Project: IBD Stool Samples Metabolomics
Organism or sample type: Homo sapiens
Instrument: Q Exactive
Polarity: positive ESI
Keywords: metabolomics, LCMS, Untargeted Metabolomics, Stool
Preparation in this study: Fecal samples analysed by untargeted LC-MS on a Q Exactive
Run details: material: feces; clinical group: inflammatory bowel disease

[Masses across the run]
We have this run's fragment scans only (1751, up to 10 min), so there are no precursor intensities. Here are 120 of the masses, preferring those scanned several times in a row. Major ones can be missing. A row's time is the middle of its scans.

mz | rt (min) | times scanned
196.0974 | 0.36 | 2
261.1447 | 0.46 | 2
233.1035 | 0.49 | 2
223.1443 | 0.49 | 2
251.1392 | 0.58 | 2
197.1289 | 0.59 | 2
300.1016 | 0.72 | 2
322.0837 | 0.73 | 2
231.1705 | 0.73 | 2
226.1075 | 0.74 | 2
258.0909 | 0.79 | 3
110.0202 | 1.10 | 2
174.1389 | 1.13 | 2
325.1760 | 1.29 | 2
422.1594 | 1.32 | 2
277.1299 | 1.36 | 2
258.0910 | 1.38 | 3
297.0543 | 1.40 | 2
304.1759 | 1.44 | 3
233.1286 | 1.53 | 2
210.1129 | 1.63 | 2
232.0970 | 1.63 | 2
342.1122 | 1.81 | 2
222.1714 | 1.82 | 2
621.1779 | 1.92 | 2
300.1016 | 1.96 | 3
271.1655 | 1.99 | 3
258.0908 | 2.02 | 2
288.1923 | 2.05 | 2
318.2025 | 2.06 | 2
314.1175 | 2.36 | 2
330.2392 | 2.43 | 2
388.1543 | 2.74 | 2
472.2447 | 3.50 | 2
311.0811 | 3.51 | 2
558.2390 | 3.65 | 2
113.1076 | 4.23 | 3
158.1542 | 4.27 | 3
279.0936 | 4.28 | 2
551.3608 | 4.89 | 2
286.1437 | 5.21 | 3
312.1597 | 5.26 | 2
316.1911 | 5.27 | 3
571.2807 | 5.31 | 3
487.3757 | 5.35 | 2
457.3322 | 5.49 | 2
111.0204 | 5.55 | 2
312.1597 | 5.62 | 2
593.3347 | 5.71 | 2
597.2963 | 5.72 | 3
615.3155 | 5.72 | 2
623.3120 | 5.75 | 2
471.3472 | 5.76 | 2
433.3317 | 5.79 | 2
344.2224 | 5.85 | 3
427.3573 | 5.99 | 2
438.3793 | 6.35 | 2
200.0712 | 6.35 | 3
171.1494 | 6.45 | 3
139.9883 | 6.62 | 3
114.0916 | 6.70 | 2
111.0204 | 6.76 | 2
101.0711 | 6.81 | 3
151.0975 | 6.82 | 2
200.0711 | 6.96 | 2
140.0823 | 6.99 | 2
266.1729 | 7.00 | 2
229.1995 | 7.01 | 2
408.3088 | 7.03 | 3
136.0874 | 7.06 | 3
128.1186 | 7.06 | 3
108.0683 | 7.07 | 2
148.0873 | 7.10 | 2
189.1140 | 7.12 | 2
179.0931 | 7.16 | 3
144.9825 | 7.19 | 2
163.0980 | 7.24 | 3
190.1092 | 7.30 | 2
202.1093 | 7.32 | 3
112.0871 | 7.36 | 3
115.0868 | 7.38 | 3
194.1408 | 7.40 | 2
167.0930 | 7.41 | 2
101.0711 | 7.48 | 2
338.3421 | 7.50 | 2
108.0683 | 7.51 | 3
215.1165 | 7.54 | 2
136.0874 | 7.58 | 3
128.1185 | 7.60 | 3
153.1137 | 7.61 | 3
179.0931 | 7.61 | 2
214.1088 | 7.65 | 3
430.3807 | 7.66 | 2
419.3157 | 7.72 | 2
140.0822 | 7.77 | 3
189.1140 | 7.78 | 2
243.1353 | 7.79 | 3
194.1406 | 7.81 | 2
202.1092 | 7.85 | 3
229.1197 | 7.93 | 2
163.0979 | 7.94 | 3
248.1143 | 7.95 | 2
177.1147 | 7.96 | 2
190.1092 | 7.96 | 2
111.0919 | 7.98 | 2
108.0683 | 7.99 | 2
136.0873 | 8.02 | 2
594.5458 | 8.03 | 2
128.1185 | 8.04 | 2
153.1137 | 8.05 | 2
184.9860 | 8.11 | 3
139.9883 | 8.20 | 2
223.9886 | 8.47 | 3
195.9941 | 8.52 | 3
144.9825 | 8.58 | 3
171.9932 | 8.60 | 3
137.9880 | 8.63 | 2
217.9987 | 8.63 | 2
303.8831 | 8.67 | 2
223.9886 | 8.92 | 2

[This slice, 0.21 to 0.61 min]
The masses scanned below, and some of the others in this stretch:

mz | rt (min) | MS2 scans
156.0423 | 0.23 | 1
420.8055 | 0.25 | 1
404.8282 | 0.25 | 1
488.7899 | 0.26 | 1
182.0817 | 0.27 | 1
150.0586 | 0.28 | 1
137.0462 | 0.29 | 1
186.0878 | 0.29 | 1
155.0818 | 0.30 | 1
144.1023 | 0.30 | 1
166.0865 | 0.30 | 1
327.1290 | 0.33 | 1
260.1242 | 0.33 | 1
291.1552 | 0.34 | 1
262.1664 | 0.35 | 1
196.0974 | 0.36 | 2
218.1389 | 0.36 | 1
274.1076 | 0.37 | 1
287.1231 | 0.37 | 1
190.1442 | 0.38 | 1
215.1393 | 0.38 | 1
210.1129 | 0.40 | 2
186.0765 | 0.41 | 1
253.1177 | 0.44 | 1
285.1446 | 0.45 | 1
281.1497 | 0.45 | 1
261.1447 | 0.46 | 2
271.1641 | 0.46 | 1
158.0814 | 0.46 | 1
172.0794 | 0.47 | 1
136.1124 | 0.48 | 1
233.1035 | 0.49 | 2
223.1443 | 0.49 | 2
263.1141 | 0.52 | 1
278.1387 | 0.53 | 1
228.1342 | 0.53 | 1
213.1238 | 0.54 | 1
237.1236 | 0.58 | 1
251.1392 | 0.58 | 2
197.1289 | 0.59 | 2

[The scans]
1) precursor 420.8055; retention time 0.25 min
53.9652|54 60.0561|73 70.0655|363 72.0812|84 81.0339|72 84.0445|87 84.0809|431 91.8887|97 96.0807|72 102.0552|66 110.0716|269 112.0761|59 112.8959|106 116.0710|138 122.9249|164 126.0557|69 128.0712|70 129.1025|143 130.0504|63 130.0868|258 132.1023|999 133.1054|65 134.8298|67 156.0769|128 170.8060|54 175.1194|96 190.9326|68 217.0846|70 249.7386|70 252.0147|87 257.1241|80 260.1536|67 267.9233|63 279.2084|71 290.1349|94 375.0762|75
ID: By mass alone: 156.0769 C6H10N3O2+, 132.1023 C6H14NO2+, 130.0868 C6H12NO2+, 130.0504 C5H8NO3+, 129.1025 C6H13N2O+, 128.0712 C6H10NO2+, 116.0710 C5H10NO2+, 112.0761 C6H10NO+, 110.0716 C5H8N3+, 102.0552 C4H8NO2+, 96.0807 C6H10N+, 84.0809 C5H10N+, 84.0445 C4H6NO+, 81.0339 C5H5O+, 72.0812 C4H10N+, 70.0655 C4H8N+.

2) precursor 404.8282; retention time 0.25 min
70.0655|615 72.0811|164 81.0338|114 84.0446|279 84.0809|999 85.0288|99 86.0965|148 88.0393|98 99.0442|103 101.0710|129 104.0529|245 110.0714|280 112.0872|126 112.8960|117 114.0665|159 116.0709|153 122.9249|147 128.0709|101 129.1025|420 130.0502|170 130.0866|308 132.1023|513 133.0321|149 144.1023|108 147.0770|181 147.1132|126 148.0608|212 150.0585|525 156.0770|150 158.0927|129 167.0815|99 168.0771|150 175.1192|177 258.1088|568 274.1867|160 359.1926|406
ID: By mass alone: 168.0771 C7H10N3O2+, 167.0815 C8H11N2O2+, 158.0927 C6H12N3O2+, 156.0770 C6H10N3O2+, 148.0608 C5H10NO4+, 147.1132 C6H15N2O2+, 147.0770 C5H11N2O3+, 144.1023 C7H14NO2+, 132.1023 C6H14NO2+, 130.0866 C6H12NO2+, 130.0502 C5H8NO3+, 129.1025 C6H13N2O+, 128.0709 C6H10NO2+, 116.0709 C5H10NO2+, 114.0665 C4H8N3O+, 112.0872 C5H10N3+, 110.0714 C5H8N3+, 101.0710 C4H9N2O+, 99.0442 C5H7O2+, 88.0393 C3H6NO2+, 86.0965 C5H12N+, 85.0288 C4H5O2+, 84.0809 C5H10N+, 84.0446 C4H6NO+, 81.0338 C5H5O+, 72.0811 C4H10N+, 70.0655 C4H8N+.

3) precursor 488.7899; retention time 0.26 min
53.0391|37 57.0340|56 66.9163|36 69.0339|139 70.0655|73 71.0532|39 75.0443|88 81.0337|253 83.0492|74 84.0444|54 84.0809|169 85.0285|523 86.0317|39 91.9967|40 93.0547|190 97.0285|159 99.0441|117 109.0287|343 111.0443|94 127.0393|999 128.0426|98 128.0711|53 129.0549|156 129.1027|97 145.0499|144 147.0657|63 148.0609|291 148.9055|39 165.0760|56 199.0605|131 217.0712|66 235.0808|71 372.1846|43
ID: By mass alone: 165.0760 C6H13O5+, 148.0609 C5H10NO4+, 147.0657 C6H11O4+, 145.0499 C6H9O4+, 129.1027 C6H13N2O+, 129.0549 C6H9O3+, 128.0711 C6H10NO2+, 127.0393 C6H7O3+, 111.0443 C6H7O2+, 109.0287 C6H5O2+, 99.0441 C5H7O2+, 97.0285 C5H5O2+, 93.0547 C3H9O3+, 85.0285 C4H5O2+, 84.0809 C5H10N+, 84.0444 C4H6NO+, 83.0492 C5H7O+, 81.0337 C5H5O+, 75.0443 C3H7O2+, 70.0655 C4H8N+, 69.0339 C4H5O+, 57.0340 C3H5O+.

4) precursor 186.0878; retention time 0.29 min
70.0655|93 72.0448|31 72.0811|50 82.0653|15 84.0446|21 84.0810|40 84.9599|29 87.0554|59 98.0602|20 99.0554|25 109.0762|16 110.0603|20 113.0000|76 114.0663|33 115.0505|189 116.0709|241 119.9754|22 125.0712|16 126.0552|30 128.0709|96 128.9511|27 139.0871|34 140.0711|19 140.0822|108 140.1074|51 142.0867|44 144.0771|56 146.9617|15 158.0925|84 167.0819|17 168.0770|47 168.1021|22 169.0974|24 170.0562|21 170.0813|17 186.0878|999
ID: Tentative composition C7H12N3O3+.
Candidates for C7H11N3O3 [M+H]+, with the chance of each:
- N=C(N)C(=O)N1CCCC1C(=O)O (in silico): 0.11
- not listed: 0.89
Fragment ions:
- 186.0878 = precursor
- 170.0562 = C6H8N3O3+ loss of CH4
- 168.0770 = C7H10N3O2+ loss of H2O
- 158.0925 = C6H12N3O2+ loss of CO
- 144.0771 = C5H10N3O2+ loss of C2H2O
- 140.0822 = C6H10N3O+ loss of CH2O2
- 128.0709 = C6H10NO2+ loss of CH2N2O
- 126.0552 = C6H8NO2+ loss of CH4N2O
- 125.0712 = C6H9N2O+ loss of CH3NO2
- 116.0709 = C5H10NO2+ loss of C2H2N2O
- 115.0505 = C4H7N2O2+ loss of C3H5NO
- 114.0663 = C4H8N3O+ loss of C3H4O2
- 110.0603 = C6H8NO+ loss of CH4N2O2
- 109.0762 = C6H9N2+ loss of CH3NO3
- 99.0554 = C4H7N2O+ loss of C3H5NO2
- 98.0602 = C5H8NO+ loss of C2H4N2O2
- 87.0554 = C3H7N2O+ loss of C4H5NO2
- 84.0810 = C5H10N+
- 84.0446 = C4H6NO+
- 82.0653 = C5H8N+
- 72.0811 = C4H10N+
- 72.0448 = C3H6NO+
- 70.0655 = C4H8N+

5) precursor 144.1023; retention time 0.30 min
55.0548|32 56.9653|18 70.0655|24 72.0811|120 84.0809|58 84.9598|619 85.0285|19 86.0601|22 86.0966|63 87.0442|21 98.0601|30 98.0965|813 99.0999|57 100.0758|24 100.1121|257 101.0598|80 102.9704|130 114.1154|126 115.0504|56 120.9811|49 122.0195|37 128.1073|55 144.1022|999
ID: Ion formula C7H14NO2+; adduct and structure open. Class: Carboxylic acids and derivatives.
Fragment ions:
- 144.1022 = precursor
- 101.0598 = C5H9O2+ loss of C2H5N
- 100.1121 = C6H14N+ loss of CO2
- 98.0965 = C6H12N+ loss of CH2O2
- 86.0966 = C5H12N+ loss of C2H2O2
- 84.0809 = C5H10N+ loss of C2H4O2
- 72.0811 = C4H10N+ loss of C3H4O2

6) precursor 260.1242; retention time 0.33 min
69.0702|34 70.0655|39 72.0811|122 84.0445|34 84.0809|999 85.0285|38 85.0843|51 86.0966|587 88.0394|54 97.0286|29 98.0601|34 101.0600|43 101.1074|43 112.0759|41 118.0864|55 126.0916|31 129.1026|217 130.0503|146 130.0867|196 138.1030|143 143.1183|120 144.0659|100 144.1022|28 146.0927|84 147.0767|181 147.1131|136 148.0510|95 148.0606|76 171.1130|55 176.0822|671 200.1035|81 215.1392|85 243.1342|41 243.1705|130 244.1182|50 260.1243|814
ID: Likely formula C10H17N3O5 ([M+H]+, ion C10H18N3O5+).
Fragment ions:
- 260.1243 = precursor
- 200.1035 = C8H14N3O3+ loss of C2H4O2
- 176.0822 = C9H10N3O+
- 171.1130 = C8H15N2O2+ loss of C2H3NO3
- 148.0606 = C5H10NO4+
- 148.0510 = C7H6N3O+
- 147.1131 = C6H15N2O2+
- 147.0767 = C5H11N2O3+
- 146.0927 = C5H12N3O2+
- 144.0659 = C6H10NO3+
- 143.1183 = C7H15N2O+
- 138.1030 = C7H12N3+
- 130.0867 = C6H12NO2+
- 130.0503 = C5H8NO3+
- 129.1026 = C6H13N2O+
- 118.0864 = C5H12NO2+
- 112.0759 = C6H10NO+
- 101.1074 = C5H13N2+
- 101.0600 = C5H9O2+
- 88.0394 = C3H6NO2+
- 86.0966 = C5H12N+
- 84.0809 = C5H10N+
- 72.0811 = C4H10N+

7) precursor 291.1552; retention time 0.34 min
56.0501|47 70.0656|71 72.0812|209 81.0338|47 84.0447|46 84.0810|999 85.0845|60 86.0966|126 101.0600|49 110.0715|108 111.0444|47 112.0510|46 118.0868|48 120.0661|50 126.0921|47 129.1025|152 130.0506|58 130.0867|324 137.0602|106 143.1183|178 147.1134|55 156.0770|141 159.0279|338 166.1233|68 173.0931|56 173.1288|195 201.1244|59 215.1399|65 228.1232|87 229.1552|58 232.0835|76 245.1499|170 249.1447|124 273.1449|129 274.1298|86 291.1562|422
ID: Likely formula C12H22N2O6 ([M+H]+, ion C12H23N2O6+). Class: Carboxylic acids and derivatives.
Candidates for C12H22N2O6 [M+H]+, with the chance of each:
- CC(O)(CC(=O)O)CC(=O)NC(CCCCN)C(=O)O: 0.17
- CC(O)(CC(=O)O)CC(=O)NCCCCC(N)C(=O)O (in silico): 0.06
- not listed: 0.77
Fragment ions:
- 291.1562 = precursor
- 274.1298 = C12H20NO6+ loss of NH3
- 273.1449 = C12H21N2O5+ loss of H2O
- 249.1447 = C10H21N2O5+ loss of C2H2O
- 245.1499 = C11H21N2O4+ loss of CH2O2
- 229.1552 = C11H21N2O3+ loss of CH2O3
- 228.1232 = C11H18NO4+ loss of CH5NO2
- 215.1399 = C10H19N2O3+ loss of C2H4O3
- 201.1244 = C9H17N2O3+ loss of C3H6O3
- 173.1288 = C8H17N2O2+
- 173.0931 = C7H13N2O3+
- 166.1233 = C10H16NO+
- 147.1134 = C6H15N2O2+
- 143.1183 = C7H15N2O+
- 137.0602 = C8H9O2+
- 130.0867 = C6H12NO2+
- 130.0506 = C5H8NO3+
- 129.1025 = C6H13N2O+
- 126.0921 = C7H12NO+
- 120.0661 = C4H10NO3+
- 118.0868 = C5H12NO2+
- 111.0444 = C6H7O2+
- 101.0600 = C5H9O2+
- 86.0966 = C5H12N+
- 84.0810 = C5H10N+
- 84.0447 = C4H6NO+
- 81.0338 = C5H5O+
- 72.0812 = C4H10N+
- 70.0656 = C4H8N+
- 56.0501 = C3H6N+

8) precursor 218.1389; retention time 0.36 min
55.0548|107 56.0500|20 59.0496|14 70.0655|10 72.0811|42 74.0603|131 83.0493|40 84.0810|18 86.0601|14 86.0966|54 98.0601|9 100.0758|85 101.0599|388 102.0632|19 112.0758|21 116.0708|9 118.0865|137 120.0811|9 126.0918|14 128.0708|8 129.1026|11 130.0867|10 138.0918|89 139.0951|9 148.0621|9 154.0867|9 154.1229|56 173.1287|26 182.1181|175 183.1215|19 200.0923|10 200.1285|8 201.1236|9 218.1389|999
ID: Ion formula C10H20NO4+; adduct and structure open.
Fragment ions:
- 218.1389 = precursor
- 182.1181 = C10H16NO2+ loss of 2 H2O
- 154.1229 = C9H16NO+ loss of CH2O2 + H2O
- 138.0918 = C8H12NO+
- 118.0865 = C5H12NO2+
- 112.0758 = C6H10NO+
- 101.0599 = C5H9O2+
- 100.0758 = C5H10NO+
- 86.0966 = C5H12N+
- 84.0810 = C5H10N+
- 83.0493 = C5H7O+
- 74.0603 = C3H8NO+
- 72.0811 = C4H10N+
- 56.0500 = C3H6N+
- 55.0548 = C4H7+

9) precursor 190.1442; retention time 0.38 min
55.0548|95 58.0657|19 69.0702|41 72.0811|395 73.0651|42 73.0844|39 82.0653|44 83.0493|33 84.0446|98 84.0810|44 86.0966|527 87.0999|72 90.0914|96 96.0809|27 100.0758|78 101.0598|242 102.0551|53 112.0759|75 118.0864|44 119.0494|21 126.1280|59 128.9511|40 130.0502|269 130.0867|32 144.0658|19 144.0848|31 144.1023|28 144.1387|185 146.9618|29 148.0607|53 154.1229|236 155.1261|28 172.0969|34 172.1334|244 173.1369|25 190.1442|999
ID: Likely formula C9H19NO3 ([M+H]+, ion C9H20NO3+).
Candidates for C9H19NO3 [M+H]+, with the chance of each:
- CC(O)C(C)NCCCCC(=O)O (in silico): 0.08
- 5-(4-hydroxybutylamino)pentanoic acid, O=C(O)CCCCNCCCCO: 0.07
- not listed: 0.85
Fragment ions:
- 190.1442 = precursor
- 172.1334 = C9H18NO2+ loss of H2O
- 154.1229 = C9H16NO+ loss of 2 H2O
- 144.1387 = C8H18NO+ loss of CH2O2
- 144.1023 = C7H14NO2+ loss of C2H6O
- 130.0867 = C6H12NO2+ loss of C3H8O
- 126.1280 = C8H16N+ loss of CH2O2 + H2O
- 118.0864 = C5H12NO2+ loss of C4H8O
- 112.0759 = C6H10NO+
- 102.0551 = C4H8NO2+ loss of C5H12O
- 101.0598 = C5H9O2+ loss of C4H11NO
- 100.0758 = C5H10NO+ loss of C4H10O2
- 96.0809 = C6H10N+
- 90.0914 = C4H12NO+
- 86.0966 = C5H12N+
- 84.0810 = C5H10N+
- 84.0446 = C4H6NO+
- 83.0493 = C5H7O+
- 82.0653 = C5H8N+
- 73.0651 = C4H9O+
- 72.0811 = C4H10N+
- 69.0702 = C5H9+
- 55.0548 = C4H7+

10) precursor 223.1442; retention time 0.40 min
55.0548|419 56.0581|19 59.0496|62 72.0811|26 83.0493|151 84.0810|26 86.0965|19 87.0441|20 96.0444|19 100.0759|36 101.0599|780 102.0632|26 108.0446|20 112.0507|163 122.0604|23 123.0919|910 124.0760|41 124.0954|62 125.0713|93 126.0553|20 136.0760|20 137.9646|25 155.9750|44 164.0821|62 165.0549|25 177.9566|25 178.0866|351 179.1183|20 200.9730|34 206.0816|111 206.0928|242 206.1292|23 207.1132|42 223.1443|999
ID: Ion formula C12H19N2O2+; adduct and structure open.
Fragment ions:
- 223.1443 = precursor
- 207.1132 = C11H15N2O2+ loss of CH4
- 178.0866 = C10H12NO2+ loss of C2H7N
- 125.0713 = C6H9N2O+ loss of C6H10O
- 124.0760 = C7H10NO+ loss of C5H9NO
- 123.0919 = C7H11N2+
- 101.0599 = C5H9O2+
- 83.0493 = C5H7O+
- 59.0496 = C3H7O+
- 55.0548 = C4H7+

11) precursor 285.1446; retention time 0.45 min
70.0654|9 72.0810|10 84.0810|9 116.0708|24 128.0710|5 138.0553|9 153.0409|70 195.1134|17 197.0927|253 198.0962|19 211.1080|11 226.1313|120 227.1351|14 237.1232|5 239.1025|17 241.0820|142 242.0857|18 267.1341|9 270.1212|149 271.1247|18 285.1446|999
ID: C13H20N2O5, seen as [M+H]+. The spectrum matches Palythene, CC=CNC1=C(OC)C(=NCC(=O)O)CC(O)(CO)C1 (MSI level 2). Alternative with the same formula: CCC=NC1=C(OC)C(=NCC(=O)O)CC(O)(CO)C1. (Carboxylic acids and derivatives).
Fragment ions:
- 285.1446 = precursor
- 270.1212 = C12H18N2O5+•
- 267.1341 = C13H19N2O4+ loss of H2O
- 241.0820 = C10H13N2O5+ loss of C3H8
- 239.1025 = C11H15N2O4+ loss of C2H6O
- 226.1313 = C11H18N2O3+•
- 197.0927 = C9H13N2O3+ loss of C4H8O2
- 195.1134 = C10H15N2O2+ loss of C3H6O3
- 138.0553 = C7H8NO2+

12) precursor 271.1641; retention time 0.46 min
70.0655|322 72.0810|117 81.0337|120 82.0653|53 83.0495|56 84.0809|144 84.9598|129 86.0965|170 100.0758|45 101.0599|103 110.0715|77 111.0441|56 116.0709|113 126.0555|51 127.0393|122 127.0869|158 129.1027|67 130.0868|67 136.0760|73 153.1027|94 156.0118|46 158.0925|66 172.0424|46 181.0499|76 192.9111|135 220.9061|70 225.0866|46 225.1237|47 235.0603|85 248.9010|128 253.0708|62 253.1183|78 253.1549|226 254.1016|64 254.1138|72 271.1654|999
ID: Mass differences fit H2O to 253.1549. By mass alone: 153.1027 C8H13N2O+, 136.0760 C8H10NO+, 130.0868 C6H12NO2+, 129.1027 C6H13N2O+, 127.0869 C6H11N2O+, 127.0393 C6H7O3+, 126.0555 C6H8NO2+, 116.0709 C5H10NO2+, 111.0441 C6H7O2+, 110.0715 C5H8N3+, 101.0599 C5H9O2+, 100.0758 C5H10NO+, 86.0965 C5H12N+, 84.0809 C5H10N+, 83.0495 C5H7O+, 82.0653 C5H8N+, 81.0337 C5H5O+, 72.0810 C4H10N+, 70.0655 C4H8N+.

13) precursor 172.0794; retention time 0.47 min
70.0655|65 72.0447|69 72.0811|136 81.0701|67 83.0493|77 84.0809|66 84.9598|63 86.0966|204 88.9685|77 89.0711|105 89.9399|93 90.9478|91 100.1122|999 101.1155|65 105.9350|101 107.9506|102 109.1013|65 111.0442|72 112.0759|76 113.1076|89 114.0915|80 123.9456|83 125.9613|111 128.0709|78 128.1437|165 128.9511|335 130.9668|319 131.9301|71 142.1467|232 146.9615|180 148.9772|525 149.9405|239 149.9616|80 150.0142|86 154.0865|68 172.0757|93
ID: By mass alone: 114.0915 C6H12NO+, 112.0759 C6H10NO+, 109.1013 C8H13+, 100.1122 C6H14N+, 86.0966 C5H12N+, 84.0809 C5H10N+, 83.0493 C5H7O+, 81.0701 C6H9+, 72.0811 C4H10N+, 72.0447 C3H6NO+, 70.0655 C4H8N+.

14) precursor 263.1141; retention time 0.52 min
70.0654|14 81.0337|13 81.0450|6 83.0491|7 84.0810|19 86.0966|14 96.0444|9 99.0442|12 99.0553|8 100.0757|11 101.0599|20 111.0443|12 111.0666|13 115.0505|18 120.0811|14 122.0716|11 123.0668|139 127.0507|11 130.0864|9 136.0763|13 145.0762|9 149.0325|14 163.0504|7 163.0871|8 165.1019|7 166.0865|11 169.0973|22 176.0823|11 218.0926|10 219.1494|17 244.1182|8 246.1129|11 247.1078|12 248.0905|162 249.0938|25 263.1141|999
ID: Tentative composition C12H15N4O3+.
Candidates for C12H14N4O3 [M+H]+, with the chance of each:
- COc1cc(Cc2cnc(N)nc2N)cc(O)c1O: 0.14
- COc1c(O)cc(Cc2cnc(N)nc2N)cc1O: 0.04
- ulodesine, O=C1N=CN=C2C(CN3CC(O)C(CO)C3)=CN=C12: 0.03
- not listed: 0.79
Fragment ions:
- 263.1141 = precursor
- 248.0905 = C11H12N4O3+•
- 218.0926 = C11H12N3O2+ loss of CH3NO
- 176.0823 = C9H10N3O+ loss of C3H5NO2
- 169.0973 = C8H13N2O2+ loss of C4H2N2O
- 166.0865 = C9H12NO2+ loss of C3H3N3O
- 165.1019 = C9H13N2O+ loss of C3H2N2O2
- 163.0871 = C9H11N2O+
- 163.0504 = C8H7N2O2+
- 145.0762 = C9H9N2+
- 136.0763 = C8H10NO+
- 130.0864 = C6H12NO2+
- 127.0507 = C5H7N2O2+
- 123.0668 = C5H7N4+
- 122.0716 = C6H8N3+
- 120.0811 = C8H10N+
- 115.0505 = C4H7N2O2+
- 111.0666 = C4H7N4+
- 111.0443 = C6H7O2+
- 101.0599 = C5H9O2+
- 100.0757 = C5H10NO+
- 99.0553 = C4H7N2O+
- 99.0442 = C5H7O2+
- 96.0444 = C5H6NO+
- 84.0810 = C5H10N+
- 83.0491 = C5H7O+
- 81.0337 = C5H5O+
- 70.0654 = C4H8N+

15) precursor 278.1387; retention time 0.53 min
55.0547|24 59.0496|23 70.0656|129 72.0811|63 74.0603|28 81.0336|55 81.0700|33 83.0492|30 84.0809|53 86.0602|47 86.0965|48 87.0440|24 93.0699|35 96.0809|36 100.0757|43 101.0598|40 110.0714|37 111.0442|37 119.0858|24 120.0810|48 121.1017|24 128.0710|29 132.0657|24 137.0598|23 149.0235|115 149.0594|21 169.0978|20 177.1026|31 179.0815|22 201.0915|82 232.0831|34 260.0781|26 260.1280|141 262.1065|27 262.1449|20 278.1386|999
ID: Ion formula C15H20NO4+; adduct and structure open.
Fragment ions:
- 278.1386 = precursor
- 260.1280 = C15H18NO3+ loss of H2O
- 201.0915 = C13H13O2+ loss of C2H7NO2
- 149.0594 = C9H9O2+
- 149.0235 = C8H5O3+
- 137.0598 = C8H9O2+
- 132.0657 = C5H10NO3+
- 128.0710 = C6H10NO2+
- 121.1017 = C9H13+
- 120.0810 = C8H10N+
- 119.0858 = C9H11+
- 111.0442 = C6H7O2+
- 101.0598 = C5H9O2+
- 100.0757 = C5H10NO+
- 96.0809 = C6H10N+
- 93.0699 = C7H9+
- 87.0440 = C4H7O2+
- 86.0965 = C5H12N+
- 86.0602 = C4H8NO+
- 84.0809 = C5H10N+
- 83.0492 = C5H7O+
- 81.0700 = C6H9+
- 81.0336 = C5H5O+
- 74.0603 = C3H8NO+
- 72.0811 = C4H10N+
- 70.0656 = C4H8N+
- 59.0496 = C3H7O+
- 55.0547 = C4H7+

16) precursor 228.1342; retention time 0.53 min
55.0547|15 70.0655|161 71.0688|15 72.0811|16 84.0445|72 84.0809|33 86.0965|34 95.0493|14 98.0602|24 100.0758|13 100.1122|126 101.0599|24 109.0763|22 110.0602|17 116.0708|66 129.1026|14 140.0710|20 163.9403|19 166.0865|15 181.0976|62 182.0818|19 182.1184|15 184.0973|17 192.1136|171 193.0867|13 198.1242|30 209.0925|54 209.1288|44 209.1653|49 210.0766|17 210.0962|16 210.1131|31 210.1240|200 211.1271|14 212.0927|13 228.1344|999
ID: Ion formula C10H18N3O3+; adduct and structure open.
Candidates for C10H17N3O3 [M+H]+, with the chance of each:
- CC(O)CNC(Cc1cncn1C)C(=O)O: 0.17
- CC(CO)NC(Cc1cncn1C)C(=O)O: 0.08
- not listed: 0.75
Fragment ions:
- 228.1344 = precursor
- 210.1240 = C10H16N3O2+ loss of H2O
- 198.1242 = C9H16N3O2+ loss of CH2O
- 192.1136 = C10H14N3O+ loss of 2 H2O
- 184.0973 = C9H14NO3+ loss of CH4N2
- 182.0818 = C9H12NO3+ loss of CH6N2
- 181.0976 = C9H13N2O2+ loss of CH5NO
- 166.0865 = C9H12NO2+ loss of CH6N2O
- 140.0710 = C7H10NO2+ loss of C3H8N2O
- 129.1026 = C6H13N2O+ loss of C4H5NO2
- 116.0708 = C5H10NO2+
- 110.0602 = C6H8NO+
- 109.0763 = C6H9N2+
- 101.0599 = C5H9O2+
- 100.1122 = C6H14N+
- 100.0758 = C5H10NO+
- 98.0602 = C5H8NO+
- 95.0493 = C6H7O+
- 86.0965 = C5H12N+
- 84.0809 = C5H10N+
- 84.0445 = C4H6NO+
- 72.0811 = C4H10N+
- 70.0655 = C4H8N+
- 55.0547 = C4H7+

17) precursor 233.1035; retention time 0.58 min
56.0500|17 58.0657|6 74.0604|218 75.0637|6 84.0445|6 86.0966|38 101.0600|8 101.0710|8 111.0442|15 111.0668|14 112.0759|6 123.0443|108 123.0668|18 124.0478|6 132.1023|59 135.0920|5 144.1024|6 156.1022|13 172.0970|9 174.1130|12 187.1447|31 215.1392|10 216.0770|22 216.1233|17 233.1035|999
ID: Likely formula C11H12N4O2 ([M+H]+, ion C11H13N4O2+).
Candidates for C11H12N4O2 [M+H]+, with the chance of each:
- molinazone, O=c1c2ccccc2nnn1N1CCOCC1: 0.13
- not listed: 0.87
Fragment ions:
- 233.1035 = precursor
- 216.0770 = C11H10N3O2+ loss of NH3
- 123.0668 = C5H7N4+
- 123.0443 = C7H7O2+
- 111.0668 = C4H7N4+
- 111.0442 = C6H7O2+
- 74.0604 = C3H8NO+
- 56.0500 = C3H6N+

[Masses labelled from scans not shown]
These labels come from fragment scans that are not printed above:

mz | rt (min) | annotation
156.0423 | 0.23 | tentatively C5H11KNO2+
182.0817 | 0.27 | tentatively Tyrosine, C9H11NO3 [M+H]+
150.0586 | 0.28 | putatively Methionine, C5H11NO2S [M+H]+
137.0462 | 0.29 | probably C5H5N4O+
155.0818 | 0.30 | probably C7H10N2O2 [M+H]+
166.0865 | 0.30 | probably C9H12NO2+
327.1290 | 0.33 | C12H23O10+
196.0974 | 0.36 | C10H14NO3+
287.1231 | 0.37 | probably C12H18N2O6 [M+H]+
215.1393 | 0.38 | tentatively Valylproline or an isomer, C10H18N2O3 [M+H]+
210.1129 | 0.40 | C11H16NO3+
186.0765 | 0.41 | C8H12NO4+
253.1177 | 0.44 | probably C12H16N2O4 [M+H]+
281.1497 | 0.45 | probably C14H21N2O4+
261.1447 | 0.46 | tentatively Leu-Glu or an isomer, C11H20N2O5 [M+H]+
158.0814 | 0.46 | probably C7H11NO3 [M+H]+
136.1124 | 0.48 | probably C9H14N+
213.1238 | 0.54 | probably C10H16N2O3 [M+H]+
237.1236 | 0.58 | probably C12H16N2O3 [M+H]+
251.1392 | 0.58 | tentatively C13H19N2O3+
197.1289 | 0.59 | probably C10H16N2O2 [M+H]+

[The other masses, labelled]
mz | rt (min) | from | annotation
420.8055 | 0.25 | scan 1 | unlabelled
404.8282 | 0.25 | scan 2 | unlabelled
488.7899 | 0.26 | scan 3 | unlabelled
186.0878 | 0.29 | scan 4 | tentatively C7H12N3O3+
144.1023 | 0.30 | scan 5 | C7H14NO2+
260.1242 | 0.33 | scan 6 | probably C10H17N3O5 [M+H]+
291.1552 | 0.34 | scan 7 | probably C12H22N2O6 [M+H]+
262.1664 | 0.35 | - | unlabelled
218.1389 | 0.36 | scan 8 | C10H20NO4+
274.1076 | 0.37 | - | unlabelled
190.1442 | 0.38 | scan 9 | probably C9H19NO3 [M+H]+
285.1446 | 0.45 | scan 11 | putatively Palythene or an isomer, C13H20N2O5 [M+H]+
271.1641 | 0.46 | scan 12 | unlabelled
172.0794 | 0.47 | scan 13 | unlabelled
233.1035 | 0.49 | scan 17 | probably C11H12N4O2 [M+H]+
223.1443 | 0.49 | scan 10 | C12H19N2O2+
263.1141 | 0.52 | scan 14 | tentatively C12H15N4O3+
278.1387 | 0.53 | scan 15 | C15H20NO4+
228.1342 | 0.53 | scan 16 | C10H18N3O3+